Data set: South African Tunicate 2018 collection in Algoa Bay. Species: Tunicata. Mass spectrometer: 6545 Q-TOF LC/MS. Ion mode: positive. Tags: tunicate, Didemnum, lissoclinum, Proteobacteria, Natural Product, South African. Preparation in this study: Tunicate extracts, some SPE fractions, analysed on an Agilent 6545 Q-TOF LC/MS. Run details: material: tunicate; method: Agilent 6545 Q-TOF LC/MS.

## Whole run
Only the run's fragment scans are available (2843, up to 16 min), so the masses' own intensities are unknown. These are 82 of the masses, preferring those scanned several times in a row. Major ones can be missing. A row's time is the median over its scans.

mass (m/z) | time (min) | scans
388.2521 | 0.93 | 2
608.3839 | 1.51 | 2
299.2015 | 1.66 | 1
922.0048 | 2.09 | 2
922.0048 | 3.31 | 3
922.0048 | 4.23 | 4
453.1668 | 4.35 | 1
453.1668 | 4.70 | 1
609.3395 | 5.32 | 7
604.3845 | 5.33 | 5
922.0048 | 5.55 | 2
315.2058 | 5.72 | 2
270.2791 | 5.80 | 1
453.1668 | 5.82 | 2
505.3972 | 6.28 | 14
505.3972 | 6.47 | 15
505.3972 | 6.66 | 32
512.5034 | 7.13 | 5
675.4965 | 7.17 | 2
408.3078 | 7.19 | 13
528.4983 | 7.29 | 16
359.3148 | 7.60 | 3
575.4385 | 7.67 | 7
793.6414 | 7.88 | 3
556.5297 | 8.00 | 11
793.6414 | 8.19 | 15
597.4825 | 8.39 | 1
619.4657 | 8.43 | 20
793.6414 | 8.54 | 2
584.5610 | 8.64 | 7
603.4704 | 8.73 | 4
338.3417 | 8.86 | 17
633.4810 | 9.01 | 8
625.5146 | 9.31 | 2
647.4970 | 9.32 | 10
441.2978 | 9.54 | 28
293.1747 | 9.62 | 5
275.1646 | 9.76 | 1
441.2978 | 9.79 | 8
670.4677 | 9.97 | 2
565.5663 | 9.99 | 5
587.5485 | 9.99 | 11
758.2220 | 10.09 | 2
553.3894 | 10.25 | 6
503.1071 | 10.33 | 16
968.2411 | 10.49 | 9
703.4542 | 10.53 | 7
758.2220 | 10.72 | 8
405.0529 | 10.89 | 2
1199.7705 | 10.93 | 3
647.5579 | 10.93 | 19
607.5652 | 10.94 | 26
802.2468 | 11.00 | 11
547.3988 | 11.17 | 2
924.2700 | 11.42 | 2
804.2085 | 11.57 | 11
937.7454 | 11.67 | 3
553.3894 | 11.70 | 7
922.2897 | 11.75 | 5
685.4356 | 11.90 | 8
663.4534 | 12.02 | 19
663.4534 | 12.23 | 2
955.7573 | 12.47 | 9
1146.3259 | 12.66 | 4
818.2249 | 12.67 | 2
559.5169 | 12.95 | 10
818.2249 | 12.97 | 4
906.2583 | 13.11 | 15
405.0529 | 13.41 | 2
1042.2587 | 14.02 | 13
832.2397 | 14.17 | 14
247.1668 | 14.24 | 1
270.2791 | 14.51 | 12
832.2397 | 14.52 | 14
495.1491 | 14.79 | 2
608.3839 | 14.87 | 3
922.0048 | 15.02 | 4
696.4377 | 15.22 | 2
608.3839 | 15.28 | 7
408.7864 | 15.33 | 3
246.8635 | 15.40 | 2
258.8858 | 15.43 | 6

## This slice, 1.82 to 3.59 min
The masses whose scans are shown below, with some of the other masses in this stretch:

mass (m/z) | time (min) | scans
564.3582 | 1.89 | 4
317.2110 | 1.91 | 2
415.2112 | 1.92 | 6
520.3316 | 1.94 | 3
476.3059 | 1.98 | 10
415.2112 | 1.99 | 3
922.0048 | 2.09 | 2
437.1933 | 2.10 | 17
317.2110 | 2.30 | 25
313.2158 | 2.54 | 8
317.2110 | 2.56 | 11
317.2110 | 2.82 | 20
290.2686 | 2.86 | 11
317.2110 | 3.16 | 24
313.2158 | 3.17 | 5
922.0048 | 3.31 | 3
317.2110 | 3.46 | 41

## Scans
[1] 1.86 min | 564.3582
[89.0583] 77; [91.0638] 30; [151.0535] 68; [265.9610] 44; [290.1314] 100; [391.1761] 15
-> The ion is C24H54NO13+. A better scan would help confirm this.

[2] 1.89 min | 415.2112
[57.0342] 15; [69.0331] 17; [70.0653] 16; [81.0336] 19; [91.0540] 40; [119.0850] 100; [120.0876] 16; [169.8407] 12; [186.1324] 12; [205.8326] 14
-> Small ions: 119.0850 C9H11+, 91.0540 C7H7+, 81.0336 C5H5O+, 70.0653 C4H8N+, 57.0342 C3H5O+. Often a marker: 91.0540 (benzyl or tropylium), 70.0653 (proline immonium); isomers are possible.

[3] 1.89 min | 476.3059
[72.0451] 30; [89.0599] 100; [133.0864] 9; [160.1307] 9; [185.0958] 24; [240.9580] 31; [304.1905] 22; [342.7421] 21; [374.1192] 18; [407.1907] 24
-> Ion formula probably C20H46NO11+.

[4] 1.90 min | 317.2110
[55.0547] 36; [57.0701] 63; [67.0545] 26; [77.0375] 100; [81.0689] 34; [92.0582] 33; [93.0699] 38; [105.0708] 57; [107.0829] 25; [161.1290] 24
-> The ion is C20H29O3+.

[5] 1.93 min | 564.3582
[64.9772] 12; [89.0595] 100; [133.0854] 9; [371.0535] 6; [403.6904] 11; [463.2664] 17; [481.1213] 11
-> [M+NH4]+ of C24H50O13, probably dodecaethylene glycol, OCCOCCOCCOCCOCCOCCOCCOCCOCCOCCOCCOCCO.
Structure candidates for C24H50O13 [M+NH4]+, most likely first: dodecaethylene glycol, OCCOCCOCCOCCOCCOCCOCCOCCOCCOCCOCCOCCO: 0.75; not listed: 0.25

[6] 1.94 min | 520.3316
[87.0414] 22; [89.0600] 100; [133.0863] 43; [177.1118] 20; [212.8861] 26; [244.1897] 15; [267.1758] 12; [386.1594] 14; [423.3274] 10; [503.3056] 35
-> Mass differences fit NH3 to 503.3056. [M+NH4]+ of C22H46O12, probably undecaethylene glycol, OCCOCCOCCOCCOCCOCCOCCOCCOCCOCCOCCO. Likely class: Organooxygen compounds.
Structure candidates for C22H46O12 [M+NH4]+, most likely first: undecaethylene glycol, OCCOCCOCCOCCOCCOCCOCCOCCOCCOCCOCCO: 0.73; not listed: 0.27

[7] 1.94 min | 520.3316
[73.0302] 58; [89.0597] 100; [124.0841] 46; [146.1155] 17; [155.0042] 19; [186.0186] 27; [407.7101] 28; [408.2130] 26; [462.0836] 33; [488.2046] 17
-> [M+NH4]+ of C22H46O12, probably undecaethylene glycol, OCCOCCOCCOCCOCCOCCOCCOCCOCCOCCOCCO. Some main peaks are unassigned, so the spectrum may be mixed.

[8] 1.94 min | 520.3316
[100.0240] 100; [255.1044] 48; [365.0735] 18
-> Ion formula probably C22H50NO12+. A better scan would help confirm this. Some main peaks are unassigned, so the spectrum may be mixed.

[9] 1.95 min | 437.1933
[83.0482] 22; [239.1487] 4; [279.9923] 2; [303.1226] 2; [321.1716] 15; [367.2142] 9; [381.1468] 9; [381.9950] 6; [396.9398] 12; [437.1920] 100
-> The ion is C24H30NaO6+. A better scan would help confirm this.

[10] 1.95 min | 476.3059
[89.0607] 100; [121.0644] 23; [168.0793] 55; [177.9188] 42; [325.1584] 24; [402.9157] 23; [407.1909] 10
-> Ion formula probably C20H46NO11+.

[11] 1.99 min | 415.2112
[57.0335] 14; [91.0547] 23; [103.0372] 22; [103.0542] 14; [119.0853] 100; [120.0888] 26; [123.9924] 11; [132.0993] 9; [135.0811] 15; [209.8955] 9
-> The ion is C24H31O6+.

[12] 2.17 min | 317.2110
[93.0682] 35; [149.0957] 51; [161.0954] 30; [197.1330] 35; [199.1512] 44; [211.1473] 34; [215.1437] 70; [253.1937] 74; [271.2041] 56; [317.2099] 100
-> The ion is C20H29O3+.

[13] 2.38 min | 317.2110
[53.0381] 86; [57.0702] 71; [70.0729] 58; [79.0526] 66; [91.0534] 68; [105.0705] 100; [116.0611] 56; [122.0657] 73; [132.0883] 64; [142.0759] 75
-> The ion is C20H29O3+.

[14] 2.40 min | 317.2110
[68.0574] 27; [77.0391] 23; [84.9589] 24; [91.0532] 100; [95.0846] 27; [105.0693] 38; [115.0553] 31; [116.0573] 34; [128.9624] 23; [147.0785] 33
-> The ion is C20H29O3+.

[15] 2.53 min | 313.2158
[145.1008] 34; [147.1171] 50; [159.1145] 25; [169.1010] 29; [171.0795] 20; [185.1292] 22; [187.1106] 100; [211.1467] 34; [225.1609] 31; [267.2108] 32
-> The ion is C21H29O2+.

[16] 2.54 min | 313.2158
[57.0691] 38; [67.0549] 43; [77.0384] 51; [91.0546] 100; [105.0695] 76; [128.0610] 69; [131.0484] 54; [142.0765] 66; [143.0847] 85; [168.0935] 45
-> The ion is C21H29O2+.
Structure candidates for C21H28O2 [M+H]+, most likely first: C#CCC12CCC(O)CC1=CCC1C3CCC(=O)C3(C)CCC12: 0.13; C#CC1C=C2CC(O)CCC2(C)C2CCC3(C)C(=O)CCC3C12: 0.05; not listed: 0.82

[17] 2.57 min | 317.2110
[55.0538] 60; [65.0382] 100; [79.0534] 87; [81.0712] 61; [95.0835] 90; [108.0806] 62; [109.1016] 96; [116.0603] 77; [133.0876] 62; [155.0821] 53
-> The ion is C20H29O3+.
Structure candidates for C20H32O5 [M+H-2H2O]+, most likely first: PGI2, CCCCCC(O)C=CC1C(O)CC2OC(=CCCCC(=O)O)CC21: 0.10; not listed: 0.90

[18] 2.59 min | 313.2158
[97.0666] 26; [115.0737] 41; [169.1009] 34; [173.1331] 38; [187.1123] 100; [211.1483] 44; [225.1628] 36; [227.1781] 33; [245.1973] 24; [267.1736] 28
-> The ion is C21H29O2+.

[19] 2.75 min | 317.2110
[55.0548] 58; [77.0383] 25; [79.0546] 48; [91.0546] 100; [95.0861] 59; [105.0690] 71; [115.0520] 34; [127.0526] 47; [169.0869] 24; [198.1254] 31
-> The ion is C20H29O3+.

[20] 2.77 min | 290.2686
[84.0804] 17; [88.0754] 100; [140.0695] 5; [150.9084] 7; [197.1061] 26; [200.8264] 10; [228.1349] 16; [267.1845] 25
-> The ion is C16H36NO3+.

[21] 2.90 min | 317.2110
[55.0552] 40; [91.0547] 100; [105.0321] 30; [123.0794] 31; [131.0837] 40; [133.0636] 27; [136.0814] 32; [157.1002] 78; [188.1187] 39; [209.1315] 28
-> The ion is C20H29O3+.

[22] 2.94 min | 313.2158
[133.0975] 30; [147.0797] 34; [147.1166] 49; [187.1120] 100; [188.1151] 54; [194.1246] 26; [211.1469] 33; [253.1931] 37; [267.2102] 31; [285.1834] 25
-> The ion is C21H29O2+.

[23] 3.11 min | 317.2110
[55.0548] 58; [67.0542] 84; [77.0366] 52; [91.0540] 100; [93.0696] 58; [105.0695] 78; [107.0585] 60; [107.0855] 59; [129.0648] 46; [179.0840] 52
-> The ion is C20H29O3+.
Structure candidates for C20H32O5 [M+H-2H2O]+, most likely first: PGI2, CCCCCC(O)C=CC1C(O)CC2OC(=CCCCC(=O)O)CC21: 0.19; PGD2 (LMFA03010004), CCCCCC(O)C=CC1C(=O)CC(O)C1CC=CCCCC(=O)O: 0.06; Prostaglandin H2, CCCCCC(O)C=CC1C2CC(OO2)C1CC=CCCCC(=O)O: 0.05; not listed: 0.70

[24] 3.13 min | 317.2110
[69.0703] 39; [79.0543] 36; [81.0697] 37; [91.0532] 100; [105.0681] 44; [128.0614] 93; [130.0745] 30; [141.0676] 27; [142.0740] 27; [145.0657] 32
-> The ion is C20H29O3+.
Structure candidates for C20H28O3 [M+H]+, most likely first: methandienone m, CC12C=CC(=O)C=C1C(O)CC1C2CCC2(C)C1CCC2(C)O: 0.13; not listed: 0.87

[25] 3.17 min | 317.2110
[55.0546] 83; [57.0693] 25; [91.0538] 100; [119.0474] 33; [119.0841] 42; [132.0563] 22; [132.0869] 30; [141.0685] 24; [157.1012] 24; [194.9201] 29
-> The ion is C20H29O3+.
Structure candidates for C20H32O5 [M+H-2H2O]+, most likely first: PGI2, CCCCCC(O)C=CC1C(O)CC2OC(=CCCCC(=O)O)CC21: 0.14; not listed: 0.86

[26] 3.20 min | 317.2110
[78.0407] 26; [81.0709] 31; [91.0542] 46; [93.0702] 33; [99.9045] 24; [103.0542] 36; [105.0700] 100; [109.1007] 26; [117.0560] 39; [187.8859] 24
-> The ion is C20H29O3+.
Structure candidates for C20H32O5 [M+H-2H2O]+, most likely first: PGI2, CCCCCC(O)C=CC1C(O)CC2OC(=CCCCC(=O)O)CC21: 0.06; Prostaglandin H2, CCCCCC(O)C=CC1C2CC(OO2)C1CC=CCCCC(=O)O: 0.04; not listed: 0.90

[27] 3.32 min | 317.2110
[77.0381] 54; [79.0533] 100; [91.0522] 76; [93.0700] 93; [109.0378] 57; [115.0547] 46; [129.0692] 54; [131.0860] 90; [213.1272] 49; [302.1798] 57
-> The ion is C20H29O3+.

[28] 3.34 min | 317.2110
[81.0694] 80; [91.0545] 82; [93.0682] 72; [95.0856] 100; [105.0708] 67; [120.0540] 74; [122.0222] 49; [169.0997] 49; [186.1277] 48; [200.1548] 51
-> The ion is C20H29O3+.

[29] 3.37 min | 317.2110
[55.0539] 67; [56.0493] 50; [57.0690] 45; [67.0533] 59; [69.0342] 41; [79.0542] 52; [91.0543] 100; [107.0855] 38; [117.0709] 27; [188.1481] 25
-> The ion is C20H29O3+.

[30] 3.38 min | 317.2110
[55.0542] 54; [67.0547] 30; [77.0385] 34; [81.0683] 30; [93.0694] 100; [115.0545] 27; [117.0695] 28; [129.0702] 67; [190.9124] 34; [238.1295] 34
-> The ion is C20H29O3+.

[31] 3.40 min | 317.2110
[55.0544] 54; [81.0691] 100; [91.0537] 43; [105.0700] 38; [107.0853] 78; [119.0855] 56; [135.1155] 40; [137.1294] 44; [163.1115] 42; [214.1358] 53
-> The ion is C20H29O3+.

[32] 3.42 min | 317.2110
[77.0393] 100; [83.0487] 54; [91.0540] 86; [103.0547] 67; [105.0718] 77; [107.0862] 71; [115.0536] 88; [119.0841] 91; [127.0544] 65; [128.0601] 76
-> The ion is C20H29O3+.
Structure candidates for C20H28O3 [M+H]+, most likely first: methandienone m, CC12C=CC(=O)C=C1C(O)CC1C2CCC2(C)C1CCC2(C)O: 0.13; not listed: 0.87

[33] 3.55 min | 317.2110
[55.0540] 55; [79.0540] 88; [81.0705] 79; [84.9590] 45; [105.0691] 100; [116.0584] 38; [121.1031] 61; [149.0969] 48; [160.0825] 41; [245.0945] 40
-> The ion is C20H29O3+.
Structure candidates for C20H28O3 [M+H]+, most likely first: Cinerin i, CC=CCC1=C(C)C(OC(=O)C2C(C=C(C)C)C2(C)C)CC1=O: 0.13; CCC=CC1=C(C)C(OC(=O)C2C(C=C(C)C)C2(C)C)CC1=O: 0.04; not listed: 0.83

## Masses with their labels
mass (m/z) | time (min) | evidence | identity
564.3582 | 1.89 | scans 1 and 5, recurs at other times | likely dodecaethylene glycol, C24H50O13 [M+NH4]+, usually a lab contaminant (perhaps background, or a peak's tail)
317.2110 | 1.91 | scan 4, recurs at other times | C20H29O3+ (perhaps background, or a peak's tail)
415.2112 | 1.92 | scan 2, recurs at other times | unknown (perhaps background, or a peak's tail)
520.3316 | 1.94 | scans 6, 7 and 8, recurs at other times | likely undecaethylene glycol, C22H46O12 [M+NH4]+, usually a lab contaminant (perhaps background, or a peak's tail)
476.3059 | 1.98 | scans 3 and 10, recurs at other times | tentatively C20H46NO11+ (perhaps background, or a peak's tail)
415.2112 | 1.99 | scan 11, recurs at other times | C24H31O6+ (perhaps background, or a peak's tail)
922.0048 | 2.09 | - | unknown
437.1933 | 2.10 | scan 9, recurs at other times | probably C24H30NaO6+ (perhaps background, or a peak's tail)
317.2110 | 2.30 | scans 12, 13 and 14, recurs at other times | C20H29O3+ (perhaps background, or a peak's tail)
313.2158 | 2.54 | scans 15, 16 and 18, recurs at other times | C21H29O2+ (perhaps background, or a peak's tail)
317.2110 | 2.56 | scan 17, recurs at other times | C20H29O3+ (perhaps background, or a peak's tail)
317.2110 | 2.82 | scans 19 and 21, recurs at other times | C20H29O3+ (perhaps background, or a peak's tail)
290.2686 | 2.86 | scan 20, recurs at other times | C16H36NO3+ (perhaps background, or a peak's tail)
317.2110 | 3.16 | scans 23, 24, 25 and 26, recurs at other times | C20H29O3+ (perhaps background, or a peak's tail)
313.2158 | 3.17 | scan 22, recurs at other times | C21H29O2+ (perhaps background, or a peak's tail)
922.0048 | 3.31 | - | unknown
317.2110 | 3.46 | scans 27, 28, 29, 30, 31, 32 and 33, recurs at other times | C20H29O3+ (perhaps background, or a peak's tail)